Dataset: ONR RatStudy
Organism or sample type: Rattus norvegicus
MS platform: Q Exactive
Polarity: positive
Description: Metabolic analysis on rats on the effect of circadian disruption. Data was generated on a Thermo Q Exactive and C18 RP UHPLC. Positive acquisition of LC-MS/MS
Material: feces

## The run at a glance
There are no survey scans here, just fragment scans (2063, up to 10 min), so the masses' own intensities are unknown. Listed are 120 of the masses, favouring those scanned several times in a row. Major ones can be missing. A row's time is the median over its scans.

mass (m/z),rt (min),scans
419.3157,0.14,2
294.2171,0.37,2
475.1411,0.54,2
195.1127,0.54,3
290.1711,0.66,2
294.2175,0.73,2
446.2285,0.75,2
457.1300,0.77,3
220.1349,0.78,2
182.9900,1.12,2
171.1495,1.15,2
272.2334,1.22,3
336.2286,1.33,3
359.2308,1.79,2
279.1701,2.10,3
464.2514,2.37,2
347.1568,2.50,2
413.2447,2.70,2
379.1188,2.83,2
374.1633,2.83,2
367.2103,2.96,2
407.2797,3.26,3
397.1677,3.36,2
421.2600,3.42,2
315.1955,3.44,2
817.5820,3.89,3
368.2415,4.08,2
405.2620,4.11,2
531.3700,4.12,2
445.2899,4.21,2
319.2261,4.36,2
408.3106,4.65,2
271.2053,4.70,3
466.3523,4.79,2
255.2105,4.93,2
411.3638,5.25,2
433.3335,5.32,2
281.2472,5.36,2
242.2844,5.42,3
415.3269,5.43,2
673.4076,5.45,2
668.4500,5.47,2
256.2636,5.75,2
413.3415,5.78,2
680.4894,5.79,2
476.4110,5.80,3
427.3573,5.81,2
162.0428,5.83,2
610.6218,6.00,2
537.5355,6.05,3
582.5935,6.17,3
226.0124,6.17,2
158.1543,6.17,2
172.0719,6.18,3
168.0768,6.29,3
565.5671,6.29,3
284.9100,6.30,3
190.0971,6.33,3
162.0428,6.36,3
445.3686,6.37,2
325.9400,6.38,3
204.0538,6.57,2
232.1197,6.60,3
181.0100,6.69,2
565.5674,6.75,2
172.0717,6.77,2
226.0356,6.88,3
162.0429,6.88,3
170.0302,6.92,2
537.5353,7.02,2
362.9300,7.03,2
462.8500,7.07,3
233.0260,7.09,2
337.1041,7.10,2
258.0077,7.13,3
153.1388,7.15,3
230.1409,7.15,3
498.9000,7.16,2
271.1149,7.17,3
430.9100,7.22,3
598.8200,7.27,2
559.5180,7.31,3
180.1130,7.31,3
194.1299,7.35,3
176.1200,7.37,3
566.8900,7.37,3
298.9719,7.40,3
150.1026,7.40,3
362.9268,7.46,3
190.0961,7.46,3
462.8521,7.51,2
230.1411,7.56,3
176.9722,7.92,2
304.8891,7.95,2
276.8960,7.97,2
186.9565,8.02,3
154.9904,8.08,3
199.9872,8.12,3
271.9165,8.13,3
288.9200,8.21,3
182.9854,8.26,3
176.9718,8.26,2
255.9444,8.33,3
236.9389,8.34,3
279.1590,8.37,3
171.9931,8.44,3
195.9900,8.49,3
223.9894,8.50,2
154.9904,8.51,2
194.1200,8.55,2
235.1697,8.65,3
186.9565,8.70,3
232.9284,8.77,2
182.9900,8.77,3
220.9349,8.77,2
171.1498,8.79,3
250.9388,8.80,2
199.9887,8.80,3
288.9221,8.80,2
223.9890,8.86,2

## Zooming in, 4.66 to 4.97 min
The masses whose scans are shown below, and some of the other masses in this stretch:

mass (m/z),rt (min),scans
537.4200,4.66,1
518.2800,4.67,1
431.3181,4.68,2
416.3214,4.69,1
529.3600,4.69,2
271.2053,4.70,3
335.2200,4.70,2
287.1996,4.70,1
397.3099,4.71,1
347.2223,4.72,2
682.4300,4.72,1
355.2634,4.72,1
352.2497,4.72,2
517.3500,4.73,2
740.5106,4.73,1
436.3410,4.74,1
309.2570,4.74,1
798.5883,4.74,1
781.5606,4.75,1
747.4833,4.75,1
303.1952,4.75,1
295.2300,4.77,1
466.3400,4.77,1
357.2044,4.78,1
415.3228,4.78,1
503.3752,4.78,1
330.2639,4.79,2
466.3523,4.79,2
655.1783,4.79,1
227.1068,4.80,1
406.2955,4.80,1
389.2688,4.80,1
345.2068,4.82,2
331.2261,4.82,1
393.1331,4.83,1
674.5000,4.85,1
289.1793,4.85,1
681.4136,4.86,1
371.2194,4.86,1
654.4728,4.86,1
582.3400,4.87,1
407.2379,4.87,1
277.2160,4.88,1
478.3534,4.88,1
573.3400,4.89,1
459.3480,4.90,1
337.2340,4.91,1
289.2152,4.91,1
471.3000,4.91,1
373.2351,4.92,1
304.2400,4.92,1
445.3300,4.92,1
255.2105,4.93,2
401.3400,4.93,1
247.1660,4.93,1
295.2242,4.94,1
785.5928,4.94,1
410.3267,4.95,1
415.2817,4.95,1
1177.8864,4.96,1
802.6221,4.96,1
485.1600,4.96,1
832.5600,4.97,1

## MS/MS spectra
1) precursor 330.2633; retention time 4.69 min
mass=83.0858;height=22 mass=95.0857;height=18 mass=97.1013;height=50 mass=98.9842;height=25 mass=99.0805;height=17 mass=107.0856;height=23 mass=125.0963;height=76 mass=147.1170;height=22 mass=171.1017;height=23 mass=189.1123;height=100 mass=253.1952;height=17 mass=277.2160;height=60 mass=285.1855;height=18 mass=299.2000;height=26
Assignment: C18H36NO4+; most likely C18H32O4 as [M+NH4]+. No structure assigned.
Peaks: 83.0858 C6H11+ | 95.0857 C7H11+ | 97.1013 C7H13+ | 99.0805 C6H11O+ | 107.0856 C8H11+ | 125.0963 C8H13O+ | 147.1170 C11H15+ | 171.1017 C9H15O3+ (C9H21NO lost) | 189.1123 C9H17O4+ (C9H19N lost) | 277.2160 C18H29O2+ (2 H2O + NH3 lost)

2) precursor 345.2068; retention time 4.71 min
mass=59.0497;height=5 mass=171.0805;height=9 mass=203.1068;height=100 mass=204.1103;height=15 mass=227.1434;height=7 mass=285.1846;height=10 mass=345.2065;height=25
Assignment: C21H29O4+; most likely C21H28O4 as [M+H]+. No structure assigned. Likely class: Prenol lipids.
Peaks: 59.0497 C3H7O+ | 171.0805 C12H11O+ (C9H18O3 lost) | 203.1068 C13H15O2+ (C8H14O2 lost) | 227.1434 C16H19O+ (C5H10O3 lost) | 285.1846 C19H25O2+ (C2H4O2 lost) | 345.2065 C21H29O4+ (precursor)
Possible structures for C21H28O4 [M+H]+ (probability): Methyl 15-hydroxy-7-oxodehydroabietate, COC(=O)C1(C)CCCC2(C)c3ccc(C(C)(C)O)cc3C(=O)CC12: 38% | COC(=O)C1(C)CCCC2(C)c3cc(OC)c(C(C)=O)cc3CCC12: 27% | COC(=O)C1(C)CCCC2(C)c3cc(O)c(C(C)C)cc3C(=O)CC12: 5% | something else: 30%

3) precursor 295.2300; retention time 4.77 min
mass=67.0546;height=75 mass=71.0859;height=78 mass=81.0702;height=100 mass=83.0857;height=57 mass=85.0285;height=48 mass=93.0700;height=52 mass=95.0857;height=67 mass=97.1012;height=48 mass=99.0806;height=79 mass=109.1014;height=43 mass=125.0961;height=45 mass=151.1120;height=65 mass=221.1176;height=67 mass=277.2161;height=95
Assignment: By mass alone: 95.0857 C7H11+, 93.0700 C7H9+, 85.0285 C4H5O2+, 83.0857 C6H11+, 81.0702 C6H9+, 71.0859 C5H11+, 67.0546 C5H7+. No formula scored well. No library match.

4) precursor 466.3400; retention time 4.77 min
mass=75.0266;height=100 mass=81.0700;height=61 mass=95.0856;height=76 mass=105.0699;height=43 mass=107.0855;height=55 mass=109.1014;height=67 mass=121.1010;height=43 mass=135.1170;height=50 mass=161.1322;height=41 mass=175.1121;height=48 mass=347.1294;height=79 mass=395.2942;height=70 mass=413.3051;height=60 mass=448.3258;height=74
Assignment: By mass alone: 161.1322 C12H17+, 135.1170 C10H15+, 121.1010 C9H13+, 109.1014 C8H13+, 107.0855 C8H11+, 105.0699 C8H9+, 95.0856 C7H11+, 81.0700 C6H9+. No formula scored well. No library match.

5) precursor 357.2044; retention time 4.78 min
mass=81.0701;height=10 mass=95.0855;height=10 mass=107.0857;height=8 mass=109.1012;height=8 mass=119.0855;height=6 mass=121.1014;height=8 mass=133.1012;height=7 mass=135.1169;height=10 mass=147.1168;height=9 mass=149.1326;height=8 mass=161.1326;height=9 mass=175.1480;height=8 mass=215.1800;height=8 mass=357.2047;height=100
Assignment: By mass alone: 161.1326 C12H17+, 149.1326 C11H17+, 147.1168 C11H15+, 135.1169 C10H15+, 133.1012 C10H13+, 121.1014 C9H13+, 119.0855 C9H11+, 109.1012 C8H13+, 107.0857 C8H11+, 95.0855 C7H11+, 81.0701 C6H9+. Candidate ion formulas, none certain: C17H29N2O6+, score 0.16. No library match.

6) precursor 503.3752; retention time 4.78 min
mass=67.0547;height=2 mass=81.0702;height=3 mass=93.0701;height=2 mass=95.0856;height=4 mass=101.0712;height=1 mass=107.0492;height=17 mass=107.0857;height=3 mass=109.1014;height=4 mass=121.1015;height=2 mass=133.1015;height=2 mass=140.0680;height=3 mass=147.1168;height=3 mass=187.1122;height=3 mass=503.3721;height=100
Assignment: Ion formula probably C31H51O5+. A better scan would help confirm this.
Peaks: 67.0547 C5H7+ | 81.0702 C6H9+ | 93.0701 C7H9+ | 95.0856 C7H11+ | 107.0492 C7H7O+ | 107.0857 C8H11+ | 109.1014 C8H13+ | 121.1015 C9H13+ | 133.1015 C10H13+ | 147.1168 C11H15+ | 187.1122 C13H15O+ | 503.3721 C31H51O5+ (precursor)

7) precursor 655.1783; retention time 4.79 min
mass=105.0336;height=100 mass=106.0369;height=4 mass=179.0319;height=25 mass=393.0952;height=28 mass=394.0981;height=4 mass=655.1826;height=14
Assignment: C34H32NaO12+; most likely C34H32O12 as [M+Na]+. No structure assigned.
Peaks: 105.0336 C7H5O+ | 179.0319 C7H8NaO4+ | 655.1826 C34H32NaO12+ (precursor)

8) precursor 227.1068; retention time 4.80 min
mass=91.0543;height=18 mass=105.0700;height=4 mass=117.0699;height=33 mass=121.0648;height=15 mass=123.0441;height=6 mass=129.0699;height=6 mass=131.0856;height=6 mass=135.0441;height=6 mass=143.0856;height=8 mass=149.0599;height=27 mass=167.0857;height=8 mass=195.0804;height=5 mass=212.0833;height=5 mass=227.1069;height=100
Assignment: Tentatively Pinosylvin methyl ether, COc1cc(O)cc(C=Cc2ccccc2)c1 (C15H14O2, [M+H]+).
Peaks: 91.0543 C7H7+ (C8H8O2 lost) | 105.0700 C8H9+ (C7H6O2 lost) | 117.0699 C9H9+ (C6H6O2 lost) | 121.0648 C8H9O+ (C7H6O lost) | 123.0441 C7H7O2+ (C8H8 lost) | 129.0699 C10H9+ (C5H6O2 lost) | 131.0856 C10H11+ (C5H4O2 lost) | 135.0441 C8H7O2+ (C7H8 lost) | 143.0856 C11H11+ (C4H4O2 lost) | 149.0599 C9H9O2+ (C6H6 lost) | 167.0857 C13H11+ (C2H4O2 lost) | 195.0804 C14H11O+ (CH4O lost) | 212.0833 C14H12O2+• | 227.1069 C15H15O2+ (precursor)
Possible structures for C15H14O2 [M+H]+ (probability): Pinosylvin methyl ether, COc1cc(O)cc(C=Cc2ccccc2)c1: 65% | C=C1C(OC)=CC(=O)C1C=Cc1ccccc1: 4% | 5-methoxy-2-[(E)-2-phenylethenyl]phenol, COc1ccc(C=Cc2ccccc2)c(O)c1: 3% | something else: 28%

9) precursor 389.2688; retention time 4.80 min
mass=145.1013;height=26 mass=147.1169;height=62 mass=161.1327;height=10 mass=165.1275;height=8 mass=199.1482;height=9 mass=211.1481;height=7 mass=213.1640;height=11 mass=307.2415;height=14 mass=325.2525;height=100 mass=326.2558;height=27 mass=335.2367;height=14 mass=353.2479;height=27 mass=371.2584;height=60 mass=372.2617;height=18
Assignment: Composition C24H37O4+; not identified further. Likely class: Steroids and steroid derivatives.
Peaks: 145.1013 C11H13+ | 147.1169 C11H15+ | 161.1327 C12H17+ | 165.1275 C11H17O+ | 199.1482 C15H19+ (C9H18O4 lost) | 211.1481 C16H19+ (C8H18O4 lost) | 213.1640 C16H21+ (C8H16O4 lost) | 307.2415 C23H31+ | 325.2525 C23H33O+ (CH2O2 + H2O lost) | 335.2367 C24H31O+ (3 H2O lost) | 353.2479 C24H33O2+ (2 H2O lost) | 371.2584 C24H35O3+ (H2O lost)

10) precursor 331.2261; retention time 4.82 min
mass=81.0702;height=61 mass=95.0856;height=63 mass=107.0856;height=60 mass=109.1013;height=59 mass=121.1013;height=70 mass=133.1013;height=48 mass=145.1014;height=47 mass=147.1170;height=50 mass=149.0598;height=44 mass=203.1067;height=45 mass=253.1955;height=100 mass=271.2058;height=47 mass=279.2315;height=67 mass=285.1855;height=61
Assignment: Composition C21H31O3+; not identified further.
Peaks: 81.0702 C6H9+ | 95.0856 C7H11+ | 107.0856 C8H11+ | 109.1013 C8H13+ | 121.1013 C9H13+ | 133.1013 C10H13+ (C11H18O3 lost) | 145.1014 C11H13+ (C10H18O3 lost) | 147.1170 C11H15+ (C10H16O3 lost) | 149.0598 C9H9O2+ (C12H22O lost) | 203.1067 C13H15O2+ (C8H16O lost) | 253.1955 C19H25+ (C2H6O3 lost) | 271.2058 C19H27O+ (C2H4O2 lost) | 285.1855 C19H25O2+ (C2H6O lost)

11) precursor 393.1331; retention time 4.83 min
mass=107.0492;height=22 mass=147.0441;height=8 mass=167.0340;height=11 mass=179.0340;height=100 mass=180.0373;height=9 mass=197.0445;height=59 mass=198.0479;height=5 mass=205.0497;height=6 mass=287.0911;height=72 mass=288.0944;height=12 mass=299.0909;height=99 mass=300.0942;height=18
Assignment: C23H21O6+; most likely C23H20O6 as [M+H]+. No structure assigned.
Peaks: 107.0492 C7H7O+ | 147.0441 C9H7O2+ | 167.0340 C8H7O4+ | 179.0340 C9H7O4+ | 197.0445 C9H9O5+ (C14H12O lost) | 205.0497 C11H9O4+ (C12H12O2 lost) | 287.0911 C16H15O5+ (C7H6O lost) | 299.0909 C17H15O5+ (C6H6O lost)
Possible structures for C23H20O6 [M+H]+ (probability): COc1cc(O)c(Cc2ccccc2O)c(O)c1C(=O)C=Cc1ccc(O)cc1: 17% | methylphelligrin A, COc1cc2c(c(O)c1Cc1ccccc1O)C(=O)CC(c1ccc(O)cc1)O2: 14% | Methylphelligrin B, COc1cc(O)c2c(c1Cc1ccccc1O)OC(c1ccc(O)cc1)CC2=O: 11% | COc1cc(O)c(Cc2ccccc2O)c2c1C(=O)CC(c1ccc(O)cc1)O2 (in silico): 10% | something else: 48%

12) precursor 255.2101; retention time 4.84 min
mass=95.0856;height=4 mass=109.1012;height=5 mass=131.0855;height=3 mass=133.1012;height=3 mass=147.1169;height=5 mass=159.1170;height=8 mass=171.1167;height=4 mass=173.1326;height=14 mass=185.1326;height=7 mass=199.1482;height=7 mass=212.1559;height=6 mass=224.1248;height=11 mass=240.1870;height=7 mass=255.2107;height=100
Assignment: Composition C19H27+; not identified further.
Peaks: 95.0856 C7H11+ (C12H16 lost) | 109.1012 C8H13+ (C11H14 lost) | 131.0855 C10H11+ (C9H16 lost) | 133.1012 C10H13+ (C9H14 lost) | 147.1169 C11H15+ (C8H12 lost) | 159.1170 C12H15+ (C7H12 lost) | 171.1167 C13H15+ (C6H12 lost) | 173.1326 C13H17+ (C6H10 lost) | 185.1326 C14H17+ (C5H10 lost) | 199.1482 C15H19+ (C4H8 lost) | 212.1559 C16H20+• | 240.1870 C18H24+• | 255.2107 C19H27+ (precursor)
Possible structures for C19H28O [M+H-H2O]+ (probability): 18-Norabieta-8,11,13-trien-4-ol, CC(C)c1ccc2c(c1)CCC1C(C)(O)CCCC21C: 10% | something else: 90%

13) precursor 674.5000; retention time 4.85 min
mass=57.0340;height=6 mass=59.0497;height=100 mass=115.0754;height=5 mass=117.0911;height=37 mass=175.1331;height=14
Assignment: C33H68O12, seen as [M+NH4]+; assigned to PPG (11), CC(O)COC(C)COC(C)COC(C)COC(C)COC(C)COC(C)COC(C)COC(C)COC(C)COC(C)CO. Likely class: Organooxygen compounds.
Peaks: 57.0340 C3H5O+ | 59.0497 C3H7O+ | 115.0754 C6H11O2+ | 117.0911 C6H13O2+ | 175.1331 C9H19O3+
Possible structures for C33H68O12 [M+NH4]+ (probability): PPG (11), CC(O)COC(C)COC(C)COC(C)COC(C)COC(C)COC(C)COC(C)COC(C)COC(C)COC(C)CO: 94% | something else: 6%

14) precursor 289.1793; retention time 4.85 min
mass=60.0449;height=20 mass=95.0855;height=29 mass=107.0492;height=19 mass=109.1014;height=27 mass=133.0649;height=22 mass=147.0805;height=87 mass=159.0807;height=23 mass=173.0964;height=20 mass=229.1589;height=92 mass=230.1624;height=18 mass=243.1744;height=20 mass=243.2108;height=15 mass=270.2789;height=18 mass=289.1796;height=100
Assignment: C18H25O3+; most likely C18H24O3 as [M+H]+. No structure assigned.
Peaks: 95.0855 C7H11+ (C11H14O3 lost) | 107.0492 C7H7O+ (C11H18O2 lost) | 109.1014 C8H13+ (C10H12O3 lost) | 133.0649 C9H9O+ (C9H16O2 lost) | 147.0805 C10H11O+ (C8H14O2 lost) | 159.0807 C11H11O+ (C7H14O2 lost) | 173.0964 C12H13O+ (C6H12O2 lost) | 229.1589 C16H21O+ (C2H4O2 lost) | 243.1744 C17H23O+ (CH2O2 lost) | 289.1796 C18H25O3+ (precursor)
Possible structures for C18H24O3 [M+H]+ (probability): COC(=O)C1(C)CCCC2(C)c3cc(O)ccc3CCC12: 14% | COC(=O)C1(C)CCCC2(C)c3ccc(O)cc3CCC12: 5% | COC(=O)C1(C)CCC2c3ccc(O)cc3CCC2C1C: 4% | something else: 77%

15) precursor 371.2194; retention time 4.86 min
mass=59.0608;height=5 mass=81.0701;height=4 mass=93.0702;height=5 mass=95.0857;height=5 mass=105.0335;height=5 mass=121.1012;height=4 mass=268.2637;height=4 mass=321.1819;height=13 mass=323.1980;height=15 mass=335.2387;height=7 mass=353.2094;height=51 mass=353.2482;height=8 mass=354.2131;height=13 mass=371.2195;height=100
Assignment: C21H32NaO4+; most likely C21H32O4 as [M+Na]+. No structure assigned.
Peaks: 81.0701 C6H9+ | 93.0702 C7H9+ | 95.0857 C7H11+ | 105.0335 C7H5O+ | 121.1012 C9H13+ | 323.1980 C20H28NaO2+ (CH4O2 lost) | 353.2094 C21H30NaO3+ (H2O lost) | 371.2195 C21H32NaO4+ (precursor)

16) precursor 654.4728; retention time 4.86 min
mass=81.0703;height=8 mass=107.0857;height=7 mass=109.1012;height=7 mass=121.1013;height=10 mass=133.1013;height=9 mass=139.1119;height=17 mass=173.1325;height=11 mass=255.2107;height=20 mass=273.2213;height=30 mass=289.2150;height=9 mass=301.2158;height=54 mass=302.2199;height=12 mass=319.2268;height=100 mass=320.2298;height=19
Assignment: Ion formula probably C40H64NO6+.
Peaks: 81.0703 C6H9+ | 107.0857 C8H11+ | 109.1012 C8H13+ | 121.1013 C9H13+ | 133.1013 C10H13+ | 139.1119 C9H15O+ | 173.1325 C13H17+ | 255.2107 C19H27+ | 273.2213 C19H29O+ | 289.2150 C19H29O2+ | 301.2158 C20H29O2+ | 319.2268 C20H31O3+

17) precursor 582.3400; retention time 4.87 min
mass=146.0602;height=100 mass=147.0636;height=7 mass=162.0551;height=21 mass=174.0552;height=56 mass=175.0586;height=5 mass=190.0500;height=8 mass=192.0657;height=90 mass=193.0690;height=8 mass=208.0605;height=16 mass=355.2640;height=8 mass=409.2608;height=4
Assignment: Ion formula probably C34H48NO7+.
Peaks: 146.0602 C9H8NO+ | 162.0551 C9H8NO2+ | 174.0552 C10H8NO2+ | 190.0500 C10H8NO3+ | 192.0657 C10H10NO3+ | 208.0605 C10H10NO4+ | 355.2640 C24H35O2+ | 409.2608 C23H37O6+ (C11H11NO lost)

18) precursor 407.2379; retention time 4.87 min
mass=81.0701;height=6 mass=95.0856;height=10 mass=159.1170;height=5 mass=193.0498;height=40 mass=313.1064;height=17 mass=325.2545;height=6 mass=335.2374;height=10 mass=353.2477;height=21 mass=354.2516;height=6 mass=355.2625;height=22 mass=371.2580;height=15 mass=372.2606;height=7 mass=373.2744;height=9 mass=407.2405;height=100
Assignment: By mass alone: 159.1170 C12H15+, 95.0856 C7H11+, 81.0701 C6H9+. No formula scored well. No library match.

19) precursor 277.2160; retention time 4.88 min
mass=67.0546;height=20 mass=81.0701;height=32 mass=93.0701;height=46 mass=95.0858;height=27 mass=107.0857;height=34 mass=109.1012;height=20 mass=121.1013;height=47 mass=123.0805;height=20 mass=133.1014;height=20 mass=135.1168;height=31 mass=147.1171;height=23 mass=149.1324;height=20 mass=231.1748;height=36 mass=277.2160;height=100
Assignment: Composition C18H29O2+; not identified further. Likely class: Fatty Acyls.
Peaks: 67.0546 C5H7+ | 81.0701 C6H9+ (C12H20O2 lost) | 93.0701 C7H9+ (C11H20O2 lost) | 95.0858 C7H11+ (C11H18O2 lost) | 107.0857 C8H11+ (C10H18O2 lost) | 109.1012 C8H13+ (C10H16O2 lost) | 121.1013 C9H13+ (C9H16O2 lost) | 123.0805 C8H11O+ (C10H18O lost) | 133.1014 C10H13+ (C8H16O2 lost) | 135.1168 C10H15+ (C8H14O2 lost) | 147.1171 C11H15+ (C7H14O2 lost) | 149.1324 C11H17+ (C7H12O2 lost) | 231.1748 C16H23O+ (C2H6O lost) | 277.2160 C18H29O2+ (precursor)

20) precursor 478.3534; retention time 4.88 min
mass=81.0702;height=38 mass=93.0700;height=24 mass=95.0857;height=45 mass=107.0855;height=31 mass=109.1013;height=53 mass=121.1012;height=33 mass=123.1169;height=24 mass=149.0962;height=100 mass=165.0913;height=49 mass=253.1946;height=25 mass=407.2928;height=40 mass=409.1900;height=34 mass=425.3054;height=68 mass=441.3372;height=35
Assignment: Ion formula probably C28H48NO5+. Another ion of the same compound would help confirm this.
Peaks: 81.0702 C6H9+ | 93.0700 C7H9+ | 95.0857 C7H11+ | 107.0855 C8H11+ | 109.1013 C8H13+ | 121.1012 C9H13+ | 123.1169 C9H15+ | 149.0962 C10H13O+ | 165.0913 C10H13O2+ | 253.1946 C19H25+ | 407.2928 C28H39O2+ | 425.3054 C28H41O3+ (2 H2O + NH3 lost)

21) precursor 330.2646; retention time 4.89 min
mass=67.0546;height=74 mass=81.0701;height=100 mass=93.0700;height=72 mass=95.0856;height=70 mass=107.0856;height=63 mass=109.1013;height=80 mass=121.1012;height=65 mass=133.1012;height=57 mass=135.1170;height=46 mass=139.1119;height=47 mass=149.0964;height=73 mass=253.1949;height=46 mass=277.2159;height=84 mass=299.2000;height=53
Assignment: C18H36NO4+; most likely C18H32O4 as [M+NH4]+. No structure assigned.
Peaks: 67.0546 C5H7+ | 81.0701 C6H9+ | 93.0700 C7H9+ | 95.0856 C7H11+ | 107.0856 C8H11+ | 109.1013 C8H13+ | 121.1012 C9H13+ | 133.1012 C10H13+ | 135.1170 C10H15+ | 139.1119 C9H15O+ (C9H21NO3 lost) | 149.0964 C10H13O+ | 277.2159 C18H29O2+ (2 H2O + NH3 lost)

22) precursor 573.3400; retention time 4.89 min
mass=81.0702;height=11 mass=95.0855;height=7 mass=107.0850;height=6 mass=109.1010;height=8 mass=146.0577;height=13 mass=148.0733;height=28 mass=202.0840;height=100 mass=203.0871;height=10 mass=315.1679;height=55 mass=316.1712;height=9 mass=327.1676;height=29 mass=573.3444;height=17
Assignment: By mass alone: 109.1010 C8H13+, 95.0855 C7H11+, 81.0702 C6H9+. No formula scored well. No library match.

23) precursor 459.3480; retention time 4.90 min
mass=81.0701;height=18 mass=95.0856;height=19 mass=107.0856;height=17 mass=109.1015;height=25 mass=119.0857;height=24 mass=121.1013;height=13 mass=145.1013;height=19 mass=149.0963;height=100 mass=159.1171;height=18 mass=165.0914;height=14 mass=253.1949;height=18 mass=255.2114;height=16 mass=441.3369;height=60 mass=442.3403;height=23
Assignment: Ion formula probably C29H47O4+.
Peaks: 81.0701 C6H9+ | 95.0856 C7H11+ | 107.0856 C8H11+ | 109.1015 C8H13+ | 119.0857 C9H11+ | 121.1013 C9H13+ | 145.1013 C11H13+ | 149.0963 C10H13O+ | 159.1171 C12H15+ | 165.0914 C10H13O2+ | 253.1949 C19H25+ | 255.2114 C19H27+ | 441.3369 C29H45O3+ (H2O lost)

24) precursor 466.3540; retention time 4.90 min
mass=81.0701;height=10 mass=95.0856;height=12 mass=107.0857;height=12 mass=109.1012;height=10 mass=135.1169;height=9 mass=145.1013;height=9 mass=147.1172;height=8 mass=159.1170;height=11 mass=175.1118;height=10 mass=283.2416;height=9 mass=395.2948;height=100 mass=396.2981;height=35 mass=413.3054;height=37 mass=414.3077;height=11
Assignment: C27H48NO5+; most likely C27H44O5 as [M+NH4]+. No structure assigned. Likely class: Steroids and steroid derivatives.
Peaks: 81.0701 C6H9+ | 95.0856 C7H11+ | 107.0857 C8H11+ | 109.1012 C8H13+ | 135.1169 C10H15+ | 145.1013 C11H13+ | 147.1172 C11H15+ | 159.1170 C12H15+ | 175.1118 C12H15O+ | 395.2948 C27H39O2+ | 413.3054 C27H41O3+ (2 H2O + NH3 lost)
Possible structures for C27H44O5 [M+NH4]+ (probability): CC(=CCCC(C)C1CCC2C3C(O)CC4CC(O)CCC4(C)C3CC(O)C12C)C(=O)O: 31% | C=CCC1C(O)C2C(CC(O)C3(C)C(C(C)CCC(=O)O)CCC23)C2(C)CCC(O)CC12: 7% | something else: 62%

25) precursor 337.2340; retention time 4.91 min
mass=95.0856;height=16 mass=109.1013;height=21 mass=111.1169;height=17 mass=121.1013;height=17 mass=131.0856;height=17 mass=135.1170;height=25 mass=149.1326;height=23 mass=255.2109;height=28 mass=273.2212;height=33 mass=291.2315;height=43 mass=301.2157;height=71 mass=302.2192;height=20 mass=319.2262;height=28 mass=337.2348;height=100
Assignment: Tentatively the lipid FA 18:1;O2 (C18H34O4, [M+Na]+). Another ion of the same compound would help confirm this.
Peaks: 95.0856 C7H11+ | 109.1013 C8H13+ | 111.1169 C8H15+ | 121.1013 C9H13+ | 131.0856 C10H11+ | 135.1170 C10H15+ | 149.1326 C11H17+ | 291.2315 C17H32NaO2+ (CH2O2 lost) | 319.2262 C18H32NaO3+ (H2O lost) | 337.2348 C18H34NaO4+ (precursor)

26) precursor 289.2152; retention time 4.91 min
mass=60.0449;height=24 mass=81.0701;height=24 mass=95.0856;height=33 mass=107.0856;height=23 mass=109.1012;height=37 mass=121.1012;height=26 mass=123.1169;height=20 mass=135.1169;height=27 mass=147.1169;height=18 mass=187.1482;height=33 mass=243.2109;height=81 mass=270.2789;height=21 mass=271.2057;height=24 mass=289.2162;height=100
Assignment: Composition C19H29O2+; not identified further. Likely class: Prenol lipids.
Peaks: 81.0701 C6H9+ | 95.0856 C7H11+ (C12H18O2 lost) | 107.0856 C8H11+ (C11H18O2 lost) | 109.1012 C8H13+ (C11H16O2 lost) | 121.1012 C9H13+ (C10H16O2 lost) | 123.1169 C9H15+ (C10H14O2 lost) | 135.1169 C10H15+ (C9H14O2 lost) | 147.1169 C11H15+ (C8H14O2 lost) | 187.1482 C14H19+ (C5H10O2 lost) | 243.2109 C18H27+ (CH2O2 lost) | 271.2057 C19H27O+ (H2O lost) | 289.2162 C19H29O2+ (precursor)

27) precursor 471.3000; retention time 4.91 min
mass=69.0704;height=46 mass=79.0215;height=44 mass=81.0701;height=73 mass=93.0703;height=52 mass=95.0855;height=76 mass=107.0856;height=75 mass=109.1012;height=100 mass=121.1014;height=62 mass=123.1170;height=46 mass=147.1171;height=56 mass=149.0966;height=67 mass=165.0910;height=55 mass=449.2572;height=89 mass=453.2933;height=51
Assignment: By mass alone: 147.1171 C11H15+, 123.1170 C9H15+, 121.1014 C9H13+, 109.1012 C8H13+, 107.0856 C8H11+, 95.0855 C7H11+, 93.0703 C7H9+, 81.0701 C6H9+, 69.0704 C5H9+. No formula scored well. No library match.

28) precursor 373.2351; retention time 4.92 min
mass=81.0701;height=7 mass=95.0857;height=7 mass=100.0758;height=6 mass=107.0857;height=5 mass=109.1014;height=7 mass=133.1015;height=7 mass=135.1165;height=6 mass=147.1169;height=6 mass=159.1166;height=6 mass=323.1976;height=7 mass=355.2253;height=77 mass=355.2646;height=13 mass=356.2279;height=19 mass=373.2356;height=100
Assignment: Ion formula probably C23H33O4+. A better scan would help confirm this.
Peaks: 81.0701 C6H9+ | 95.0857 C7H11+ | 107.0857 C8H11+ | 109.1014 C8H13+ | 133.1015 C10H13+ | 135.1165 C10H15+ | 147.1169 C11H15+ | 159.1166 C12H15+ | 355.2253 C23H31O3+ (H2O lost) | 373.2356 C23H33O4+ (precursor)

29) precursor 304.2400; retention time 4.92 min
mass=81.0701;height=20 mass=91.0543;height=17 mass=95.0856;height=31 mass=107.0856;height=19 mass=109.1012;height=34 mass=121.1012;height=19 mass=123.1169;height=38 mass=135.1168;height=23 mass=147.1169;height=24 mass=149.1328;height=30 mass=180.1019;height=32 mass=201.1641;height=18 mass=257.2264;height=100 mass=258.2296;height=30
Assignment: By mass alone: 149.1328 C11H17+, 147.1169 C11H15+, 135.1168 C10H15+, 123.1169 C9H15+, 121.1012 C9H13+, 109.1012 C8H13+, 107.0856 C8H11+, 95.0856 C7H11+, 91.0543 C7H7+, 81.0701 C6H9+. No formula scored well. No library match.

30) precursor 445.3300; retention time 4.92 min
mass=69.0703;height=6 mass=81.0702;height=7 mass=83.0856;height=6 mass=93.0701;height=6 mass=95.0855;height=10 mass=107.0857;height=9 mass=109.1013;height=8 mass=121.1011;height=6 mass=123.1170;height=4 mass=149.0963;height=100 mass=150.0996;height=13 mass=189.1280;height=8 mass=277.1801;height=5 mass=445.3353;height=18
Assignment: Composition C28H45O4+; not identified further.
Peaks: 69.0703 C5H9+ | 81.0702 C6H9+ | 83.0856 C6H11+ | 93.0701 C7H9+ | 95.0855 C7H11+ | 107.0857 C8H11+ | 109.1013 C8H13+ | 121.1011 C9H13+ | 123.1170 C9H15+ | 149.0963 C10H13O+ | 189.1280 C13H17O+ | 277.1801 C17H25O3+ (C11H20O lost) | 445.3353 C28H45O4+ (precursor)

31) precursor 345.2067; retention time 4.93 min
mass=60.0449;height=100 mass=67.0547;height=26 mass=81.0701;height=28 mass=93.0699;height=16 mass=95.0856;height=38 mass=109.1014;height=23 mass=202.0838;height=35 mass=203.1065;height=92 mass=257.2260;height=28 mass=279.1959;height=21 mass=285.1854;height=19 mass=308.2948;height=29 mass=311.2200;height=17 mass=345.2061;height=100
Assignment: C21H29O4+; most likely C21H28O4 as [M+H]+. No structure assigned. Likely class: Prenol lipids.
Peaks: 67.0547 C5H7+ | 81.0701 C6H9+ | 93.0699 C7H9+ | 95.0856 C7H11+ | 109.1014 C8H13+ | 203.1065 C13H15O2+ (C8H14O2 lost) | 257.2260 C19H29+ (C2O4 lost) | 279.1959 C17H27O3+ (C4H2O lost) | 285.1854 C19H25O2+ (C2H4O2 lost) | 345.2061 C21H29O4+ (precursor)

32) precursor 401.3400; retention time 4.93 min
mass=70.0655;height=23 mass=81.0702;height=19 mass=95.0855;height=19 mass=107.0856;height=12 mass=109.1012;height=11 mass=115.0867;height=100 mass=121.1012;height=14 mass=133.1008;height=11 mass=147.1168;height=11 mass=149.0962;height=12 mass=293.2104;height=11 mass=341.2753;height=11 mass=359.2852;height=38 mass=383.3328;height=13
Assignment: By mass alone: 147.1168 C11H15+, 133.1008 C10H13+, 121.1012 C9H13+, 115.0867 C5H11N2O+, 109.1012 C8H13+, 107.0856 C8H11+, 95.0855 C7H11+, 81.0702 C6H9+, 70.0655 C4H8N+. No formula scored well. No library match.

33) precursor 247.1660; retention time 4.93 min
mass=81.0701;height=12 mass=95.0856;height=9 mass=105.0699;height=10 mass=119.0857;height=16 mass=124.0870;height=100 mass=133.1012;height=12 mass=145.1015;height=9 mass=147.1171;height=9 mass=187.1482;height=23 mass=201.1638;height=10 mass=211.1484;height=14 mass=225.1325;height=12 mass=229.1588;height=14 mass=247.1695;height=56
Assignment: Possibly a dimer of the ion at 124.0870. By mass alone: 95.0856 C7H11+, 81.0701 C6H9+. No formula scored well. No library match.

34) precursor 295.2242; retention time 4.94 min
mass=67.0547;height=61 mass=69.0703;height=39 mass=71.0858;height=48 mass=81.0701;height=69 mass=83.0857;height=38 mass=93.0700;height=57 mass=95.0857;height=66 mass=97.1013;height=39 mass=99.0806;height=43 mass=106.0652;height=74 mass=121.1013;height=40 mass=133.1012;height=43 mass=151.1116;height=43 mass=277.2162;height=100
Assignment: Ion formula probably C18H31O3+.
Peaks: 67.0547 C5H7+ | 69.0703 C5H9+ | 71.0858 C5H11+ | 81.0701 C6H9+ | 83.0857 C6H11+ | 93.0700 C7H9+ | 95.0857 C7H11+ | 97.1013 C7H13+ (C11H18O3 lost) | 99.0806 C6H11O+ (C12H20O2 lost) | 121.1013 C9H13+ (C9H18O3 lost) | 133.1012 C10H13+ (C8H18O3 lost) | 151.1116 C10H15O+ (C8H16O2 lost) | 277.2162 C18H29O2+ (H2O lost)

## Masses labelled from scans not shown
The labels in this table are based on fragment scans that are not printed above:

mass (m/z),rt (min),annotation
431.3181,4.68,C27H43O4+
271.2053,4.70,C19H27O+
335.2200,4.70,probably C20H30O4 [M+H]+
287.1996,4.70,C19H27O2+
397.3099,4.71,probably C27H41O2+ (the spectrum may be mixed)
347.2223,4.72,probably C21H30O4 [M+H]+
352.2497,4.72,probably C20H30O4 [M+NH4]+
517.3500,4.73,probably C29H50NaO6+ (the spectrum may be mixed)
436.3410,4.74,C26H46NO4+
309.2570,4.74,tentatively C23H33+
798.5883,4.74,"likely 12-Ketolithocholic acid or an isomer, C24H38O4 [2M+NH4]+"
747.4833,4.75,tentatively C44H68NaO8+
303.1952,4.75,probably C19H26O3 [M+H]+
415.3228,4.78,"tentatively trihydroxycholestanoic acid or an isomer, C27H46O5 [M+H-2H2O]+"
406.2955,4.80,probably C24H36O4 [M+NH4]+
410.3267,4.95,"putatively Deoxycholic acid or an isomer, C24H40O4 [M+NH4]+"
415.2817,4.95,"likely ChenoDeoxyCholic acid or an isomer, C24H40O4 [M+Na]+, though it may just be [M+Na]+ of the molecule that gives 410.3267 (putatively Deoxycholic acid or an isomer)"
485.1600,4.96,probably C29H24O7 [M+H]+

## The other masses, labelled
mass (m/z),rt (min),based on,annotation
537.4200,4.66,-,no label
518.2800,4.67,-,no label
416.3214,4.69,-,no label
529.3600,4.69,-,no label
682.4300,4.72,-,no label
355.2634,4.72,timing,probably [M+H-2H2O]+ of the molecule that gives 798.5883 (likely 12-Ketolithocholic acid or an isomer)
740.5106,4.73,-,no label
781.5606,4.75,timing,probably [2M+H]+ of the molecule that gives 798.5883 (likely 12-Ketolithocholic acid or an isomer)
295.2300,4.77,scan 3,no label
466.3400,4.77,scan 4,no label
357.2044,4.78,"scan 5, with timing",probably [M+Na]+ of the molecule that gives 335.2200 (C20H30O4)
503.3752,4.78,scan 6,tentatively C31H51O5+
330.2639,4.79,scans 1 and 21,probably C18H32O4 [M+NH4]+
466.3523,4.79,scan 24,probably C27H44O5 [M+NH4]+
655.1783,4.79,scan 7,probably C34H32O12 [M+Na]+
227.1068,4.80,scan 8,"tentatively Pinosylvin methyl ether, C15H14O2 [M+H]+"
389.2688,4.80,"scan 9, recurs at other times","C24H37O4+ (perhaps background, or a peak's tail)"
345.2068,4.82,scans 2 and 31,probably C21H28O4 [M+H]+
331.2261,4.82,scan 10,C21H31O3+
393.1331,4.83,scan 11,probably C23H20O6 [M+H]+
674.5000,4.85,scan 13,"PPG (11), C33H68O12 [M+NH4]+, usually a lab contaminant"
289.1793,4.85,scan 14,probably C18H24O3 [M+H]+
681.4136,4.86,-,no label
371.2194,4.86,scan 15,probably C21H32O4 [M+Na]+
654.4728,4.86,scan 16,tentatively C40H64NO6+
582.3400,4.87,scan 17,tentatively C34H48NO7+
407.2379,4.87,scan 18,no label
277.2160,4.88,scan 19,C18H29O2+
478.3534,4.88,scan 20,tentatively C28H48NO5+
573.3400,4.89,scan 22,no label
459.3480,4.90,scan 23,tentatively C29H47O4+
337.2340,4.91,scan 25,"tentatively FA 18:1;O2, C18H34O4 [M+Na]+"
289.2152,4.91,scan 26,C19H29O2+
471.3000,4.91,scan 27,no label
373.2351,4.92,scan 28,tentatively C23H33O4+
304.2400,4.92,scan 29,no label
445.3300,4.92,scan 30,C28H45O4+
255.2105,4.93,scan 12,C19H27+
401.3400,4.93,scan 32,no label
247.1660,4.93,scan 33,no label
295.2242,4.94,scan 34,tentatively C18H31O3+
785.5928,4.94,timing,probably [2M+H]+ of the molecule that gives 410.3267 (putatively Deoxycholic acid or an isomer)
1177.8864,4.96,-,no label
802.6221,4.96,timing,probably [2M+NH4]+ of the molecule that gives 410.3267 (putatively Deoxycholic acid or an isomer)
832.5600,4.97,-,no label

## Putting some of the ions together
- At 4.70 min, 2 masses probably come from one molecule, C20H30O4: 335.2200 [M+H]+ and 357.2044 [M+Na]+.
- At 4.74 min, 3 masses probably come from one molecule, likely 12-Ketolithocholic acid or an isomer (C24H38O4): 798.5883 [2M+NH4]+, 355.2634 [M+H-2H2O]+ and 781.5606 [2M+H]+.
- At 4.95 min, 3 masses probably come from one molecule, putatively Deoxycholic acid or an isomer (C24H40O4): 410.3267 [M+NH4]+, 785.5928 [2M+H]+ and 802.6221 [2M+NH4]+.